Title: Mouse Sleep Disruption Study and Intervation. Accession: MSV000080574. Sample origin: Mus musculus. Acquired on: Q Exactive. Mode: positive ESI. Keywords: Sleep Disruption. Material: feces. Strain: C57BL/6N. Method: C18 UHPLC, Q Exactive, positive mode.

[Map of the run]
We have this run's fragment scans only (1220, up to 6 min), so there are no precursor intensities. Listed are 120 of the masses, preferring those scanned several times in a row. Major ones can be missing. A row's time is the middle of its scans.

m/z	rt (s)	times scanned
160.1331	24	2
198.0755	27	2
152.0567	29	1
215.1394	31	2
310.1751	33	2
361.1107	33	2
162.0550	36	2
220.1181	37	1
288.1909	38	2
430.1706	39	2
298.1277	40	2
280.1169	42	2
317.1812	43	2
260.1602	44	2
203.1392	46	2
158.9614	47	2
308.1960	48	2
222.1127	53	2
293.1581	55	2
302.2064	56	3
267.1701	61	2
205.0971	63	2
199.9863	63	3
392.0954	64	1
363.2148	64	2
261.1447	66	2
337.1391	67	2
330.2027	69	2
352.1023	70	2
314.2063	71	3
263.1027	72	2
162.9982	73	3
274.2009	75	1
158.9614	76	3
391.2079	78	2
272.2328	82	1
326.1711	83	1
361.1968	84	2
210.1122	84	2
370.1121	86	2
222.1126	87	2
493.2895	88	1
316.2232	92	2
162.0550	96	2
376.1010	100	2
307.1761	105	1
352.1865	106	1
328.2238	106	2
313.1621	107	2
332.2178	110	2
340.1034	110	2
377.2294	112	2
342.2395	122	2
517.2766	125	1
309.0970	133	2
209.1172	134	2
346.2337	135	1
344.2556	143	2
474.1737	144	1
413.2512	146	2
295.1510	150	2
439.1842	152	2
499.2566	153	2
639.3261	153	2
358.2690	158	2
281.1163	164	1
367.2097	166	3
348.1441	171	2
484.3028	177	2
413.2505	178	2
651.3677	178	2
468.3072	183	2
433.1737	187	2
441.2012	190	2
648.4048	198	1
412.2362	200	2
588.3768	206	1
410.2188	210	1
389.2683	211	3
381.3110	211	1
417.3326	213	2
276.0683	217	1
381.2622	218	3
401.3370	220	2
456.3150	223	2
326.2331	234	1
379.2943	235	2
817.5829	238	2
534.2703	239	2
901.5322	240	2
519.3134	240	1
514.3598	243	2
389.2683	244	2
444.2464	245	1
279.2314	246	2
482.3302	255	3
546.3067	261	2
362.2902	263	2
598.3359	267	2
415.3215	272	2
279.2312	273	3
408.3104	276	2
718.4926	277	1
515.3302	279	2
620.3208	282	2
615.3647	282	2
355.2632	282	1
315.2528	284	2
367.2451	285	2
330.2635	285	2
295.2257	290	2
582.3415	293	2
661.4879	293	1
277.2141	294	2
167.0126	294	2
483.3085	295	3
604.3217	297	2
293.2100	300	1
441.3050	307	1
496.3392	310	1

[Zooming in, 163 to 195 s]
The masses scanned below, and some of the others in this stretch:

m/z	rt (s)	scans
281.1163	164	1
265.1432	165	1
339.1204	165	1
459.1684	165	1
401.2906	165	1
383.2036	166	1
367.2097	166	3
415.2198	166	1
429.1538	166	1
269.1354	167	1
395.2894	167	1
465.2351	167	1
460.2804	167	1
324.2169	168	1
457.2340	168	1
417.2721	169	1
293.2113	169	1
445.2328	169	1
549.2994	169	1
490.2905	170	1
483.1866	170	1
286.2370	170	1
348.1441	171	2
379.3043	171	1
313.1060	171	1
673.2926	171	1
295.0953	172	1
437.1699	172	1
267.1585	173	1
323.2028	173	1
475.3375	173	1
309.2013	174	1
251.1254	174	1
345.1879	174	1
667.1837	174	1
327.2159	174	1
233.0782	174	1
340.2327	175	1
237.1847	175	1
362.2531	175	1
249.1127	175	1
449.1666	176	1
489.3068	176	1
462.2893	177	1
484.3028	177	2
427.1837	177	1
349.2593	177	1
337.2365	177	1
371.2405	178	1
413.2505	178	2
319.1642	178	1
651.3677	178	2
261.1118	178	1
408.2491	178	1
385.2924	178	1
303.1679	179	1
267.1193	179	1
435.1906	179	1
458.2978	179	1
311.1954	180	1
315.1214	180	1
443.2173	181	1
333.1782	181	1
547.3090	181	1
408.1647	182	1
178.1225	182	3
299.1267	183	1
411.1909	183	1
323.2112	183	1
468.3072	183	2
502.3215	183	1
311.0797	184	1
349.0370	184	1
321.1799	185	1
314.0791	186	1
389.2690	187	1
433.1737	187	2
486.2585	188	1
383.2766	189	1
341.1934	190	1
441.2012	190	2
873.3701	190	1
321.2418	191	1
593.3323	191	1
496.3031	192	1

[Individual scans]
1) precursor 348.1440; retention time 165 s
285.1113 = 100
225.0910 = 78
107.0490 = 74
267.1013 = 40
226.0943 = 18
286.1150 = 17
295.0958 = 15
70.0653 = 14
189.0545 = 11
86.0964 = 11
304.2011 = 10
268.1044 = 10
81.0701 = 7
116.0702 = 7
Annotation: Ion C18H22NO6+, likely [M+NH4]+ of C18H18O6; structure open. Confidence 0.99.
Fragment ions: 295.0958 = C18H15O4+ loss of 2 H2O + NH3; 285.1113 = C17H17O4+ loss of CH5NO2; 267.1013 = C17H15O3+; 225.0910 = C15H13O2+; 189.0545 = C11H9O3+; 107.0490 = C7H7O+; 81.0701 = C6H9+

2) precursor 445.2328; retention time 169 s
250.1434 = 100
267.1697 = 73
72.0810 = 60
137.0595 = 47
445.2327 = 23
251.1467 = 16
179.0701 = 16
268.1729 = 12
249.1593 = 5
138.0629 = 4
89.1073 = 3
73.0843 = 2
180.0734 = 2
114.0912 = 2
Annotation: [M+H]+ of C24H32N2O6; best candidate, uncertain: JBIR-94, COc1cc(CCC(=O)NCCCCNC(=O)CCc2ccc(O)c(OC)c2)ccc1O. Confidence 0.70. Likely class: Phenols.
Fragment ions: 445.2327 = C24H33N2O6+ precursor; 267.1697 = C14H23N2O3+; 250.1434 = C14H20NO3+; 249.1593 = C14H21N2O2+; 179.0701 = C10H11O3+; 137.0595 = C8H9O2+; 72.0810 = C4H10N+
Chance of each structure for C24H32N2O6 [M+H]+: JBIR-94, COc1cc(CCC(=O)NCCCCNC(=O)CCc2ccc(O)c(OC)c2)ccc1O (0.70); other (0.30)

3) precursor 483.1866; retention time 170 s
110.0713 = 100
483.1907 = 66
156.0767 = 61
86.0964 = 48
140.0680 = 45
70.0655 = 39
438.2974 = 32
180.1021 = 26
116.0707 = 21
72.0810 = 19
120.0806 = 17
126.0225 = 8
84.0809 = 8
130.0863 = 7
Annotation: Comes out with scan 2, and together they fit one molecule, C24H32N2O6, as [M+H]+ there and [M+K]+ here. Without that clue: Fragments with one fitting formula: 120.0806 C8H10N+, 116.0707 C5H10NO2+, 86.0964 C5H12N+, 84.0809 C5H10N+, 72.0810 C4H10N+, 70.0655 C4H8N+. Possible markers: 120.0806 (phenylalanine immonium), 86.0964 (leucine or isoleucine immonium), 70.0655 (proline immonium). Formula: undetermined. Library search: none.

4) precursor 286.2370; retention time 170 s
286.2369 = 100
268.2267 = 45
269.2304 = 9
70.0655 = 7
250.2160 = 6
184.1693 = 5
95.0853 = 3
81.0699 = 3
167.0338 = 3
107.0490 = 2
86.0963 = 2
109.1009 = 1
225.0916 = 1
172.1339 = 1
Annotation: Ion C16H32NO3+, likely [M+H]+ of C16H31NO3; structure open. Confidence 0.85.
Fragment ions: 286.2369 = C16H32NO3+ precursor; 268.2267 = C16H30NO2+ loss of H2O; 250.2160 = C16H28NO+ loss of 2 H2O; 184.1693 = C11H22NO+; 107.0490 = C7H7O+; 95.0853 = C7H11+; 86.0963 = C5H12N+; 81.0699 = C6H9+; 70.0655 = C4H8N+
Chance of each structure for C16H31NO3 [M+H]+: CC1NC(CCCCCCCCCC(=O)O)CCC1O (in silico) (0.13); other (0.87)

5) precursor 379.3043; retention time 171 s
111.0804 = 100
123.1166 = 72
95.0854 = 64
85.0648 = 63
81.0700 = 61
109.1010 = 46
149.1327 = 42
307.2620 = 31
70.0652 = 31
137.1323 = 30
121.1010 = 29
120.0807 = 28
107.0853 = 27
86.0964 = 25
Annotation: Fragments with one fitting formula: 149.1327 C11H17+, 137.1323 C10H17+, 123.1166 C9H15+, 121.1010 C9H13+, 120.0807 C8H10N+, 109.1010 C8H13+, 107.0853 C8H11+, 95.0854 C7H11+, 86.0964 C5H12N+, 81.0700 C6H9+, 70.0652 C4H8N+. Possible markers: 120.0807 (phenylalanine immonium), 86.0964 (leucine or isoleucine immonium), 70.0652 (proline immonium). Formula: undetermined. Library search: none.

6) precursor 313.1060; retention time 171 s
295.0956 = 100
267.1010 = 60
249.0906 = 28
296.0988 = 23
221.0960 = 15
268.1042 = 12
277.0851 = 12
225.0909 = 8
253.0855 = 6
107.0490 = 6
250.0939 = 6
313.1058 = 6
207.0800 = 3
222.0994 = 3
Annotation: Ion C18H17O5+, likely [M+H]+ of C18H16O5; structure open. Confidence 0.88.
Fragment ions: 313.1058 = C18H17O5+ precursor; 295.0956 = C18H15O4+ loss of H2O; 277.0851 = C18H13O3+ loss of 2 H2O; 267.1010 = C17H15O3+ loss of CH2O2; 253.0855 = C16H13O3+ loss of C2H4O2; 249.0906 = C17H13O2+ loss of CH2O2 + H2O; 225.0909 = C15H13O2+ loss of C3H4O3; 221.0960 = C16H13O+ loss of C2H4O4; 107.0490 = C7H7O+

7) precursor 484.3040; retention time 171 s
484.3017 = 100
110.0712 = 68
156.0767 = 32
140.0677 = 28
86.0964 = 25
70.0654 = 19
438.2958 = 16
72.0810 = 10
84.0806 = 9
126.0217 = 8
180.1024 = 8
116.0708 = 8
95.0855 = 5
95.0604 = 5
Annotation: Ion formula probably C24H42N3O7+. This scan alone may not settle the call. Confidence 0.66.
Fragment ions: 484.3017 = C24H42N3O7+ precursor; 438.2958 = C23H40N3O5+ loss of CH2O2; 180.1024 = C10H14NO2+; 156.0767 = C6H10N3O2+; 116.0708 = C5H10NO2+; 110.0712 = C5H8N3+; 95.0855 = C7H11+; 95.0604 = C5H7N2+; 86.0964 = C5H12N+; 84.0806 = C5H10N+; 72.0810 = C4H10N+; 70.0654 = C4H8N+

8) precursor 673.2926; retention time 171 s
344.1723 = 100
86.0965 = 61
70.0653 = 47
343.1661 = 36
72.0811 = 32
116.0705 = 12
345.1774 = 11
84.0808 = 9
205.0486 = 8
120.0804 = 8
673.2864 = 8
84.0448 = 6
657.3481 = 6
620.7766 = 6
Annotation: Fragments with one fitting formula: 120.0804 C8H10N+, 116.0705 C5H10NO2+, 86.0965 C5H12N+, 84.0808 C5H10N+, 84.0448 C4H6NO+, 72.0811 C4H10N+, 70.0653 C4H8N+. Possible markers: 86.0965 (leucine or isoleucine immonium), 70.0653 (proline immonium). Formula: undetermined. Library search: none.

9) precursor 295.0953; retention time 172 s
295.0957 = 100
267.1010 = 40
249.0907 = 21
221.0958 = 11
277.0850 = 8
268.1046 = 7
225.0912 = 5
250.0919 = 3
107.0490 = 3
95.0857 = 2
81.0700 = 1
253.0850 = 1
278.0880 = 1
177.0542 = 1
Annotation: Comes out with scan 1, and together they fit one molecule, C18H18O6, as [M+NH4]+ there and [M+H-2H2O]+ here. So this ion is probably C18H15O4+.
Fragment ions: 295.0957 = C18H15O4+ precursor; 277.0850 = C18H13O3+ loss of H2O; 267.1010 = C17H15O3+ loss of CO; 249.0907 = C17H13O2+ loss of CH2O2; 225.0912 = C15H13O2+ loss of C3H2O2; 221.0958 = C16H13O+ loss of C2H2O3; 107.0490 = C7H7O+

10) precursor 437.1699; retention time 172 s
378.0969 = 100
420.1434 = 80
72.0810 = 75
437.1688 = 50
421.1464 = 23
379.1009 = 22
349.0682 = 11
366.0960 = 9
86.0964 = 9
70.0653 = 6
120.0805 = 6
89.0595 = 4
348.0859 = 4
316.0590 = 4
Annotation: Ion formula probably C24H25N2O6+. This scan alone may not settle the call. Confidence 0.79.
Fragment ions: 437.1688 = C24H25N2O6+ precursor; 420.1434 = C24H22NO6+ loss of NH3; 378.0969 = C21H16NO6+ loss of C3H9N; 366.0960 = C20H16NO6+ loss of C4H9N; 349.0682 = C20H13O6+ loss of C4H12N2; 120.0805 = C8H10N+; 86.0964 = C5H12N+; 72.0810 = C4H10N+; 70.0653 = C4H8N+

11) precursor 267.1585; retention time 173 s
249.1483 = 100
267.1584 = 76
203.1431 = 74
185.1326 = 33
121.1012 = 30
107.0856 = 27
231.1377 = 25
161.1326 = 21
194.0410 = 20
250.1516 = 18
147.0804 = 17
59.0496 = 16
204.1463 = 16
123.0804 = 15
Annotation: Ion C15H23O4+, likely [M+H]+ of C15H22O4; structure open. Confidence 0.93.
Fragment ions: 267.1584 = C15H23O4+ precursor; 249.1483 = C15H21O3+ loss of H2O; 231.1377 = C15H19O2+ loss of 2 H2O; 203.1431 = C14H19O+ loss of CH2O2 + H2O; 185.1326 = C14H17+; 161.1326 = C12H17+; 147.0804 = C10H11O+; 123.0804 = C8H11O+; 121.1012 = C9H13+; 107.0856 = C8H11+; 59.0496 = C3H7O+

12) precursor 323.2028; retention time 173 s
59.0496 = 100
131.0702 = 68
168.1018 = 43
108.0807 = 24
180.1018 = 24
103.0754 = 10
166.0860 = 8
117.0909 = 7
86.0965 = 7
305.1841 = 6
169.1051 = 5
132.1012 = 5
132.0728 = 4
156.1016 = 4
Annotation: Fragments with one fitting formula: 108.0807 C7H10N+, 86.0965 C5H12N+, 59.0496 C3H7O+. Formula: undetermined. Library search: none.

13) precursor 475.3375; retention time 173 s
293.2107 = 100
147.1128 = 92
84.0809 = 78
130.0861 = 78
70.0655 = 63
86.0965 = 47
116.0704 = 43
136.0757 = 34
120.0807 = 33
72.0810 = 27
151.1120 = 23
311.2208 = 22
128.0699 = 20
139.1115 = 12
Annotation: Fragments with one fitting formula: 120.0807 C8H10N+, 116.0704 C5H10NO2+, 86.0965 C5H12N+, 84.0809 C5H10N+, 72.0810 C4H10N+, 70.0655 C4H8N+. Possible markers: 120.0807 (phenylalanine immonium), 86.0965 (leucine or isoleucine immonium), 84.0809 (lysine or pipecolate immonium). Formula: undetermined. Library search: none.

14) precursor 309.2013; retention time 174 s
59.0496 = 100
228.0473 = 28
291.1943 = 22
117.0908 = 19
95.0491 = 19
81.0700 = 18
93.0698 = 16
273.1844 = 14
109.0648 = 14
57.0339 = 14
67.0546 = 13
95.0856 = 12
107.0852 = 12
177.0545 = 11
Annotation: Fragments with one fitting formula: 107.0852 C8H11+, 95.0856 C7H11+, 93.0698 C7H9+, 81.0700 C6H9+, 67.0546 C5H7+, 59.0496 C3H7O+, 57.0339 C3H5O+. Candidate ion formulas, none certain: C13H29N2O6+, score 0.26. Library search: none.

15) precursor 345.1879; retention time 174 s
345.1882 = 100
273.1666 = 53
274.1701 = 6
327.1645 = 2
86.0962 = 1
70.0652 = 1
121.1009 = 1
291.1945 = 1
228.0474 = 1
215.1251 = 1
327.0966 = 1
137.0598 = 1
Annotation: Ion C15H30NaO7+, likely [M+Na]+ of C15H30O7; structure open. Confidence 0.97.
Fragment ions: 345.1882 = C15H30NaO7+ precursor; 273.1666 = C12H26NaO5+ loss of C3H4O2
Chance of each structure for C15H30O7 [M+Na]+: CC(O)COC(C)COC(C)COC(C)COCCC(=O)O (0.22); CC(O)COC(C)COC(C)COC(C)COC(C)C(=O)O (in silico) (0.12); CCCCOCCOCCOCCOCCOCCC(=O)O (0.07); other (0.59)

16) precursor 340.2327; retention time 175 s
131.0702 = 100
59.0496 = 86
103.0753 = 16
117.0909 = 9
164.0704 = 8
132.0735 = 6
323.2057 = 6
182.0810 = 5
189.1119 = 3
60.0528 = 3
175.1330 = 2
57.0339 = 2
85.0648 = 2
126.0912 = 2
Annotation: Comes out with scan 15, and together they fit one molecule, C15H30O7, as [M+Na]+ there and [M+NH4]+ here. The ion is then C15H34NO7+.
Fragment ions: 323.2057 = C15H31O7+ loss of NH3; 182.0810 = C9H12NO3+; 164.0704 = C9H10NO2+; 131.0702 = C6H11O3+; 117.0909 = C6H13O2+; 103.0753 = C5H11O2+; 59.0496 = C3H7O+
Chance of each structure for C15H30O7 [M+NH4]+: CC(O)COC(C)COC(C)COC(C)COC(C)C(=O)O (in silico) (0.17); other (0.83)

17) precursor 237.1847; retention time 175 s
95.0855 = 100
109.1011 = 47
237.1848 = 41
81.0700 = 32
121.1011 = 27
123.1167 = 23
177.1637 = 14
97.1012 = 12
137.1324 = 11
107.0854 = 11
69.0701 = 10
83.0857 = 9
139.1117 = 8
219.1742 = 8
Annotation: Ion C15H25O2+, likely [M+H]+ of C15H24O2; structure open. Confidence 0.87.
Fragment ions: 237.1848 = C15H25O2+ precursor; 219.1742 = C15H23O+ loss of H2O; 177.1637 = C13H21+ loss of C2H4O2; 139.1117 = C9H15O+ loss of C6H10O; 137.1324 = C10H17+; 123.1167 = C9H15+; 121.1011 = C9H13+; 109.1011 = C8H13+; 107.0854 = C8H11+; 97.1012 = C7H13+; 95.0855 = C7H11+; 83.0857 = C6H11+; 81.0700 = C6H9+; 69.0701 = C5H9+

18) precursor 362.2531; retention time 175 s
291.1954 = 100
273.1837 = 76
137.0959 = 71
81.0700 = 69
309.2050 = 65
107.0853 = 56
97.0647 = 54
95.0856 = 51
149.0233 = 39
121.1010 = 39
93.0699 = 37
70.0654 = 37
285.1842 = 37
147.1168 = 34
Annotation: The ion is C18H36NO6+. Confidence 1.00.
Fragment ions: 309.2050 = C18H29O4+ loss of 2 H2O + NH3; 291.1954 = C18H27O3+; 273.1837 = C18H25O2+; 149.0233 = C8H5O3+; 147.1168 = C11H15+; 137.0959 = C9H13O+; 121.1010 = C9H13+; 107.0853 = C8H11+; 97.0647 = C6H9O+; 95.0856 = C7H11+; 93.0699 = C7H9+; 81.0700 = C6H9+

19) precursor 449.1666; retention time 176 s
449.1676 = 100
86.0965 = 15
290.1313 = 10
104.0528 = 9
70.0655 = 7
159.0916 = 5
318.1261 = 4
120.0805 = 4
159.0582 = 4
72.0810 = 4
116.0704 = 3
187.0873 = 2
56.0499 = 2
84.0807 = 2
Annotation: Ion C23H26N2NaO6+, likely [M+Na]+ of C23H26N2O6; structure open. Another ion of the same compound would help confirm this. Confidence 0.92.
Fragment ions: 449.1676 = C23H26N2NaO6+ precursor; 290.1313 = C20H18O2+•; 187.0873 = C11H11N2O+; 159.0916 = C10H11N2+; 120.0805 = C8H10N+; 116.0704 = C5H10NO2+; 86.0965 = C5H12N+; 84.0807 = C5H10N+; 72.0810 = C4H10N+; 70.0655 = C4H8N+; 56.0499 = C3H6N+

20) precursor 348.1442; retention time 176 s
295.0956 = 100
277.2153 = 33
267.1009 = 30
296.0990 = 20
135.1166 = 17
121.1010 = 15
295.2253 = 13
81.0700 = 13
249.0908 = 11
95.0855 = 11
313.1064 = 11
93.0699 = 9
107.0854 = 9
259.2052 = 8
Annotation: Ion C18H22NO6+, likely [M+NH4]+ of C18H18O6; structure open. Confidence 0.95.
Fragment ions: 313.1064 = C18H17O5+ loss of H2O + NH3; 295.0956 = C18H15O4+ loss of 2 H2O + NH3; 267.1009 = C17H15O3+; 249.0908 = C17H13O2+; 135.1166 = C10H15+; 121.1010 = C9H13+; 107.0854 = C8H11+; 95.0855 = C7H11+; 93.0699 = C7H9+; 81.0700 = C6H9+
Chance of each structure for C18H18O6 [M+NH4]+: O=C(O)CCc1ccc(O)c(-c2cc(CCC(=O)O)ccc2O)c1 (0.20); 2,2-bis(3-hydroxyphenyl)hexanedioic acid, O=C(O)CCCC(C(=O)O)(c1cccc(O)c1)c1cccc(O)c1 (0.05); other (0.75)

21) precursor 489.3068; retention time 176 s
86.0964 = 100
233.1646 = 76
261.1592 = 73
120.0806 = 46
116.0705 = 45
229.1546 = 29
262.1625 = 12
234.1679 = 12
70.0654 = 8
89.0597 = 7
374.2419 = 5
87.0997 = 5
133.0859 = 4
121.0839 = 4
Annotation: Ion C26H41N4O5+, likely [M+H]+ of C26H40N4O5; structure open. Confidence 0.98. Likely class: Polypeptides.
Fragment ions: 374.2419 = C21H32N3O3+; 261.1592 = C15H21N2O2+; 233.1646 = C14H21N2O+; 229.1546 = C11H21N2O3+; 120.0806 = C8H10N+; 116.0705 = C5H10NO2+; 86.0964 = C5H12N+; 70.0654 = C4H8N+
Chance of each structure for C26H40N4O5 [M+H]+: CCC(C)C(N)C(=O)NC(Cc1ccccc1)C(=O)NC(C(=O)N1CCCC1C(=O)O)C(C)CC (in silico) (0.09); CCC(C)C(N)C(=O)NC(Cc1ccccc1)C(=O)NC(CC(C)C)C(=O)N1CCCC1C(=O)O (in silico) (0.03); CCC(C)C(NC(=O)C(Cc1ccccc1)NC(=O)C(N)CC(C)C)C(=O)N1CCCC1C(=O)O (in silico) (0.03); other (0.85)

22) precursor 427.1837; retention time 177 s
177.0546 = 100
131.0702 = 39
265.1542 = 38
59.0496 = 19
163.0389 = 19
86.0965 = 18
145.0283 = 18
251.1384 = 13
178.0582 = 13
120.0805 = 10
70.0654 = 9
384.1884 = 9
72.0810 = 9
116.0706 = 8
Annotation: Elutes with scan 19, and the two masses fit one molecule, C23H26N2O6, as [M+Na]+ there and [M+H]+ here. The ion is then C23H27N2O6+.
Fragment ions: 265.1542 = C14H21N2O3+; 251.1384 = C13H19N2O3+; 177.0546 = C10H9O3+; 163.0389 = C9H7O3+; 145.0283 = C9H5O2+; 131.0702 = C6H11O3+; 120.0805 = C8H10N+; 116.0706 = C5H10NO2+; 86.0965 = C5H12N+; 72.0810 = C4H10N+; 70.0654 = C4H8N+; 59.0496 = C3H7O+
Chance of each structure for C23H26N2O6 [M+H]+: COc1cc(C=CC(=O)NCCCCNC(=O)C=Cc2ccc(O)c(O)c2)ccc1O (in silico) (0.15); other (0.85)

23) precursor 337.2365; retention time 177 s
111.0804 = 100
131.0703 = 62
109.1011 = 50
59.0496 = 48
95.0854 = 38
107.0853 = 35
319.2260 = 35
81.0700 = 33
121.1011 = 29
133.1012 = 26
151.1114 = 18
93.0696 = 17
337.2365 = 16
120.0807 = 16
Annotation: The ion is best explained as C20H33O4+.
Fragment ions: 337.2365 = C20H33O4+ precursor; 319.2260 = C20H31O3+ loss of H2O; 151.1114 = C10H15O+; 133.1012 = C10H13+; 131.0703 = C6H11O3+; 121.1011 = C9H13+; 111.0804 = C7H11O+; 109.1011 = C8H13+; 107.0853 = C8H11+; 95.0854 = C7H11+; 93.0696 = C7H9+; 81.0700 = C6H9+; 59.0496 = C3H7O+

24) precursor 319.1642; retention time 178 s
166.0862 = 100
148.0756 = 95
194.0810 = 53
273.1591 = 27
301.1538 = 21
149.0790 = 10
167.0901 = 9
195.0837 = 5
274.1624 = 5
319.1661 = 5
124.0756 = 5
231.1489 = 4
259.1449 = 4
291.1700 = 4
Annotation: The ion is C17H23N2O4+. Confidence 1.00.
Fragment ions: 319.1661 = C17H23N2O4+ precursor; 301.1538 = C17H21N2O3+ loss of H2O; 273.1591 = C16H21N2O2+ loss of CH2O2; 231.1489 = C14H19N2O+ loss of C3H4O3; 194.0810 = C10H12NO3+; 166.0862 = C9H12NO2+; 148.0756 = C9H10NO+; 124.0756 = C7H10NO+

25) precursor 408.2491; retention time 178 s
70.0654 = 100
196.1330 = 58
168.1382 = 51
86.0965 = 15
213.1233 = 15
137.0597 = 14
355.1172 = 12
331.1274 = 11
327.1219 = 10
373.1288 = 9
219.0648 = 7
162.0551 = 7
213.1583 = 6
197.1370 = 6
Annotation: Ion C21H34N3O5+, likely [M+H]+ of C21H33N3O5; structure open. Confidence 0.94.
Fragment ions: 219.0648 = C12H11O4+; 213.1583 = C11H21N2O2+; 213.1233 = C10H17N2O3+; 196.1330 = C11H18NO2+; 168.1382 = C10H18NO+; 162.0551 = C9H8NO2+; 137.0597 = C8H9O2+; 86.0965 = C5H12N+; 70.0654 = C4H8N+
Chance of each structure for C21H33N3O5 [M+H]+: CC(C)CCC(=O)N1CCCC1C(=O)N1CCCC1C(=O)N1CCCC1C(=O)O (in silico) (0.20); other (0.80)

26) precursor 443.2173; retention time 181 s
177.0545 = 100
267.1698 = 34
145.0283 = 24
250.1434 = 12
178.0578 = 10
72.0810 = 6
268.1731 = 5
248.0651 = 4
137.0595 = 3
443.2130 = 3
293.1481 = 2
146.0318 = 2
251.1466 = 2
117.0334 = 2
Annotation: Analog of Diferuloyl putrescine (COc1cc(C=CC(=O)NCCCCNC(=O)C=Cc2ccc(O)c(OC)c2)ccc1O); mass difference +2.0157, +H2. So [M+H]+ of C24H30N2O6. Likely change: two more hydrogens (a reduced form). The formula is firmer than the structure.
Fragment ions: 443.2130 = C24H31N2O6+ precursor; 267.1698 = C14H23N2O3+; 250.1434 = C14H20NO3+; 177.0545 = C10H9O3+; 145.0283 = C9H5O2+; 117.0334 = C8H5O+

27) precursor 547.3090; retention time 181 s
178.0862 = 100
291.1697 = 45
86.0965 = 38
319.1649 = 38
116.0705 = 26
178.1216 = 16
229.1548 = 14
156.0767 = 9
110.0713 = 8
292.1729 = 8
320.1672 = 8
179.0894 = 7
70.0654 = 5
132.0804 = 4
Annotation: Ion C28H43N4O7+, likely [M+H]+ of C28H42N4O7; structure open. Confidence 0.94.
Fragment ions: 319.1649 = C17H23N2O4+; 291.1697 = C16H23N2O3+; 229.1548 = C11H21N2O3+; 178.1216 = C11H16NO+; 178.0862 = C10H12NO2+; 156.0767 = C6H10N3O2+; 116.0705 = C5H10NO2+; 110.0713 = C5H8N3+; 86.0965 = C5H12N+; 70.0654 = C4H8N+

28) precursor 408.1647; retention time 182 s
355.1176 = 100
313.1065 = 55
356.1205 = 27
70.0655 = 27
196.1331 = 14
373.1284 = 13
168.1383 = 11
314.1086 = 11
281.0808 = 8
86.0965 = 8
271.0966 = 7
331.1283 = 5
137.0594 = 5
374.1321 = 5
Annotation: The ion is C20H26NO8+. Confidence 0.92.
Fragment ions: 373.1284 = C20H21O7+ loss of H2O + NH3; 355.1176 = C20H19O6+ loss of 2 H2O + NH3; 313.1065 = C18H17O5+; 281.0808 = C17H13O4+; 271.0966 = C16H15O4+; 196.1331 = C11H18NO2+; 168.1383 = C10H18NO+; 137.0594 = C8H9O2+

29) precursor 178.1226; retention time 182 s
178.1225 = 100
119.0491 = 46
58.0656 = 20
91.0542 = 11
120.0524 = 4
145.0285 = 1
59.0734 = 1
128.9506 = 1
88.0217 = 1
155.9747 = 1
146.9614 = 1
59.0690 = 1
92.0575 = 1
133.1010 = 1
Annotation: The ion is C11H16NO+. Confidence 1.00. Likely class: Benzene and substituted derivatives.
Fragment ions: 178.1225 = C11H16NO+ precursor; 119.0491 = C8H7O+ loss of C3H9N; 91.0542 = C7H7+ loss of C4H9NO; 58.0656 = C3H8N+
Chance of each structure for C11H16NO [M]+: (3-formylphenyl)methyl-trimethylazanium, C[N+](C)(C)Cc1cccc(C=O)c1 (0.34); (2-formylphenyl)methyl-trimethylazanium, C[N+](C)(C)Cc1ccccc1C=O (0.27); trimethyl(phenacyl)azanium, C[N+](C)(C)CC(=O)c1ccccc1 (0.16); (4-formylphenyl)methyl-trimethylazanium, C[N+](C)(C)Cc1ccc(C=O)cc1 (0.04); other (0.19)

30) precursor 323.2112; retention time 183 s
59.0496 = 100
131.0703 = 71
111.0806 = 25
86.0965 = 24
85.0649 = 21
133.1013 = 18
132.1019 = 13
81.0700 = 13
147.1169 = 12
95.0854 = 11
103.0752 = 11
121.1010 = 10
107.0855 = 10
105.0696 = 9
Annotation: Fragments with one fitting formula: 147.1169 C11H15+, 133.1013 C10H13+, 121.1010 C9H13+, 107.0855 C8H11+, 105.0696 C8H9+, 95.0854 C7H11+, 86.0965 C5H12N+, 81.0700 C6H9+, 59.0496 C3H7O+. Possible markers: 86.0965 (leucine or isoleucine immonium). Formula: undetermined. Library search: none.

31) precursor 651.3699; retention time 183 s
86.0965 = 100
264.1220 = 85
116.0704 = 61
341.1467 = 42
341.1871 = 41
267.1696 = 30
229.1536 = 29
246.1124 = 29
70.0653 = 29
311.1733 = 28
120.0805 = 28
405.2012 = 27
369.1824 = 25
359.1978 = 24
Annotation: Fragments with one fitting formula: 120.0805 C8H10N+, 116.0704 C5H10NO2+, 86.0965 C5H12N+, 70.0653 C4H8N+. Possible markers: 120.0805 (phenylalanine immonium), 86.0965 (leucine or isoleucine immonium), 70.0653 (proline immonium). Formula: undetermined. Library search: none.

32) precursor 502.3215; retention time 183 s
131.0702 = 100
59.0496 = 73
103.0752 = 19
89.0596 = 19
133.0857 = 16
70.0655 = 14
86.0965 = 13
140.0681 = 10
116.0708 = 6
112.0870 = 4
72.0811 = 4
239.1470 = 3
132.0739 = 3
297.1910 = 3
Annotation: Ion formula probably C22H48NO11+. Confidence 0.59.
Fragment ions: 133.0857 = C6H13O3+; 131.0702 = C6H11O3+; 103.0752 = C5H11O2+; 89.0596 = C4H9O2+; 59.0496 = C3H7O+

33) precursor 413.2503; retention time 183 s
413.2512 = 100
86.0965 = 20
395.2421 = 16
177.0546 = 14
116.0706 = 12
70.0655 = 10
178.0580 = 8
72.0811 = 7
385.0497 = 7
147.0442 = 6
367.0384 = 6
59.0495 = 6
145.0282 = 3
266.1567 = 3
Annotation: Mass differences fit H2O to 395.2421. Fragments with one fitting formula: 116.0706 C5H10NO2+, 86.0965 C5H12N+, 72.0811 C4H10N+, 70.0655 C4H8N+, 59.0495 C3H7O+. Possible markers: 86.0965 (leucine or isoleucine immonium), 70.0655 (proline immonium). Formula: undetermined. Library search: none.

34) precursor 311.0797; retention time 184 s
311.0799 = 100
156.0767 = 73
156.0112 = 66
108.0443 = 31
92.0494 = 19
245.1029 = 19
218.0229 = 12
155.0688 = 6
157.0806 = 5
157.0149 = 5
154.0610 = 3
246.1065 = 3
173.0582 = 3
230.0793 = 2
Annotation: [M+H]+ of Sulfadimethoxine (C12H14N4O4S); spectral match. COc1cc(NS(=O)(=O)c2ccc(N)cc2)nc(OC)n1 Could also be Sulfadoxine (COc1ncnc(NS(=O)(=O)c2ccc(N)cc2)c1OC). Compound class: Benzenoids > Benzene and substituted derivatives.
Fragment ions: 311.0799 = C12H15N4O4S+ precursor; 245.1029 = C12H13N4O2+ loss of H2O2S; 218.0229 = C6H8N3O4S+ loss of C6H7N; 156.0767 = C6H10N3O2+; 156.0112 = C6H6NO2S+; 154.0610 = C6H8N3O2+; 108.0443 = C6H6NO+; 92.0494 = C6H6N+

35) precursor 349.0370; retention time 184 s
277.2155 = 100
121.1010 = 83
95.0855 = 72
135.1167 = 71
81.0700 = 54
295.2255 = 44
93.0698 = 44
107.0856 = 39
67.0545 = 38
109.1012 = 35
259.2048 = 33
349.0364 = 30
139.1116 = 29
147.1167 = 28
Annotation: Elutes with scan 34, and together they fit one molecule, C12H14N4O4S, as [M+H]+ there and [M+K]+ here. The ion is then C12H14KN4O4S+.
Fragment ions: 349.0364 = C12H14KN4O4S+ precursor; 121.1010 = C9H13+; 109.1012 = C8H13+; 107.0856 = C8H11+; 95.0855 = C7H11+; 93.0698 = C7H9+; 81.0700 = C6H9+; 67.0545 = C5H7+

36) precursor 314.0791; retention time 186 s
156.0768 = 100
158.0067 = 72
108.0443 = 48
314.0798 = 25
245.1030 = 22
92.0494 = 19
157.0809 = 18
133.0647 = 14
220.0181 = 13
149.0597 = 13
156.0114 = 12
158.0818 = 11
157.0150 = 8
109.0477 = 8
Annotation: Fragments with one fitting formula: 158.0818 C7H12NO3+, 92.0494 C6H6N+. Candidate ion formulas, none certain: C12H16N3O5S+, score 0.11. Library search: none.

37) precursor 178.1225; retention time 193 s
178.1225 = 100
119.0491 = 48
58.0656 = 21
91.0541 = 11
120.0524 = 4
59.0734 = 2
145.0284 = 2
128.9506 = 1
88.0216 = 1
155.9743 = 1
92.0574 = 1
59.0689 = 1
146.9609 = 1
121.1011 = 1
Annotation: The ion is C11H16NO+. Confidence 1.00. Likely class: Benzene and substituted derivatives.
Fragment ions: 178.1225 = C11H16NO+ precursor; 119.0491 = C8H7O+ loss of C3H9N; 91.0541 = C7H7+ loss of C4H9NO; 58.0656 = C3H8N+
Chance of each structure for C11H16NO [M]+: (3-formylphenyl)methyl-trimethylazanium, C[N+](C)(C)Cc1cccc(C=O)c1 (0.34); (2-formylphenyl)methyl-trimethylazanium, C[N+](C)(C)Cc1ccccc1C=O (0.27); trimethyl(phenacyl)azanium, C[N+](C)(C)CC(=O)c1ccccc1 (0.16); (4-formylphenyl)methyl-trimethylazanium, C[N+](C)(C)Cc1ccc(C=O)cc1 (0.04); other (0.19)

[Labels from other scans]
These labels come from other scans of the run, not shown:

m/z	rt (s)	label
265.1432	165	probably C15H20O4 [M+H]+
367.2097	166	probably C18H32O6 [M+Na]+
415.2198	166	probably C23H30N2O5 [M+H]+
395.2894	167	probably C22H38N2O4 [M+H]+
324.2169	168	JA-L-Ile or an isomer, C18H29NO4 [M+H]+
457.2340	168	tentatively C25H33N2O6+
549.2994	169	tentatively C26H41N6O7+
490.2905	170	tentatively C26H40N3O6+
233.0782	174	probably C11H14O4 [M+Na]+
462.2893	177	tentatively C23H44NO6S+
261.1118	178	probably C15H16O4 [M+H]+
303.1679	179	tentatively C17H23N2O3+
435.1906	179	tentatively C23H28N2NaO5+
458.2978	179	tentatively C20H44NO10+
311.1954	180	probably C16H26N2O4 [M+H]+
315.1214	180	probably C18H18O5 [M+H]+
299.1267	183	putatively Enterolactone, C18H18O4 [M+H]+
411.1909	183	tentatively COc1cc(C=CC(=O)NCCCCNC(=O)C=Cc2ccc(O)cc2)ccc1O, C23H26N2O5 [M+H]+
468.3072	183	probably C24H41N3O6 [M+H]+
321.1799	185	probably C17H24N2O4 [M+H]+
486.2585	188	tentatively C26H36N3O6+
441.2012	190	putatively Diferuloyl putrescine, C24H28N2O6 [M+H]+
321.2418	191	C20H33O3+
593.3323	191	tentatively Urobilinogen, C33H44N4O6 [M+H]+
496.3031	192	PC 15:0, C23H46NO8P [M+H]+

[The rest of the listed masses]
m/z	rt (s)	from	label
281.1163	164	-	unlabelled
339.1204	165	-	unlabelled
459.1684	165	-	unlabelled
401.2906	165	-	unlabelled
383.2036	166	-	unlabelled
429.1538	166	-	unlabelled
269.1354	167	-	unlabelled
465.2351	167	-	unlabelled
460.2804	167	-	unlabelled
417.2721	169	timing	probably [M+Na]+ of the molecule that gives 395.2894 (C22H38N2O4)
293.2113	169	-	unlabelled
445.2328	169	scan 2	tentatively JBIR-94, C24H32N2O6 [M+H]+
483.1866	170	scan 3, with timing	probably [M+K]+ of the molecule that gives 445.2328 (tentatively JBIR-94)
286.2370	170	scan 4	probably C16H31NO3 [M+H]+
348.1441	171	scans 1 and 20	probably C18H18O6 [M+NH4]+
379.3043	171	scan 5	unlabelled
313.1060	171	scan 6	probably C18H16O5 [M+H]+
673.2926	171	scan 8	unlabelled
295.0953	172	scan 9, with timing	probably [M+H-H2O]+ of the molecule that gives 313.1060 (C18H16O5)
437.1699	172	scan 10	tentatively C24H25N2O6+
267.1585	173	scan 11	probably C15H22O4 [M+H]+
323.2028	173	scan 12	unlabelled
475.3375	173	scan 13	unlabelled
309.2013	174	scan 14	unlabelled
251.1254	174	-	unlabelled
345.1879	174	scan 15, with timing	probably [M+Na]+ of the molecule that gives 340.2327 (C15H30O7)
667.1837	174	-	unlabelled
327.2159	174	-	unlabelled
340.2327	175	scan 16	probably C15H30O7 [M+NH4]+
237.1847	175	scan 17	probably C15H24O2 [M+H]+
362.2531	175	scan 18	C18H36NO6+
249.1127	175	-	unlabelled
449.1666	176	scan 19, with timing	probably [M+Na]+ of the molecule that gives 427.1837 (C23H26N2O6)
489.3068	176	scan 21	probably C26H40N4O5 [M+H]+
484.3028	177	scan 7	tentatively C24H42N3O7+
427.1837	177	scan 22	probably C23H26N2O6 [M+H]+
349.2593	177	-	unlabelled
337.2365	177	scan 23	C20H33O4+
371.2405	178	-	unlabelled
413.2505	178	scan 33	unlabelled
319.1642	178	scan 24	C17H23N2O4+
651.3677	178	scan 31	unlabelled
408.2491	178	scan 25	probably C21H33N3O5 [M+H]+
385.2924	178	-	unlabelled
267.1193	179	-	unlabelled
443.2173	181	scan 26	probably C24H30N2O6 [M+H]+
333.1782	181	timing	probably [M+Na]+ of the molecule that gives 311.1954 (C16H26N2O4)
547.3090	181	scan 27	probably C28H42N4O7 [M+H]+
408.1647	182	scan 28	C20H26NO8+
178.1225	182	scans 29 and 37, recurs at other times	C11H16NO+ (perhaps background, or a peak's tail)
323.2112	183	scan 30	unlabelled
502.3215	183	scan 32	tentatively C22H48NO11+
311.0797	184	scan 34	putatively Sulfadimethoxine or an isomer, C12H14N4O4S [M+H]+, often an added standard
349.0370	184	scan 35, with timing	probably [M+K]+ of the molecule that gives 311.0797 (putatively Sulfadimethoxine or an isomer), often an added standard
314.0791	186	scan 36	unlabelled
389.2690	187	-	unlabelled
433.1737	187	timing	probably [M+Na]+ of the molecule that gives 411.1909 (C23H26N2O5)
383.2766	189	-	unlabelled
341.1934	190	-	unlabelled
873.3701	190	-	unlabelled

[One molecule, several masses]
- At 167 s, 2 masses probably come from one molecule, C22H38N2O4: 395.2894 [M+H]+ and 417.2721 [M+Na]+.
- At 169 s, 2 masses probably come from one molecule, tentatively JBIR-94 (C24H32N2O6): 445.2328 [M+H]+ and 483.1866 [M+K]+.
- At 171 s, 2 masses probably come from one molecule, C18H16O5: 313.1060 [M+H]+ and 295.0953 [M+H-H2O]+.
- At 175 s, 2 masses probably come from one molecule, C15H30O7: 340.2327 [M+NH4]+ and 345.1879 [M+Na]+.
- At 177 s, 2 masses probably come from one molecule, C23H26N2O6: 427.1837 [M+H]+ and 449.1666 [M+Na]+.
- At 180 s, 2 masses probably come from one molecule, C16H26N2O4: 311.1954 [M+H]+ and 333.1782 [M+Na]+.
- At 183 s, 2 masses probably come from one molecule, tentatively COc1cc(C=CC(=O)NCCCCNC(=O)C=Cc2ccc(O)cc2)ccc1O (C23H26N2O5): 411.1909 [M+H]+ and 433.1737 [M+Na]+.
- At 184 s, 2 masses probably come from one molecule, putatively Sulfadimethoxine or an isomer (C12H14N4O4S), often an added standard: 311.0797 [M+H]+ and 349.0370 [M+K]+.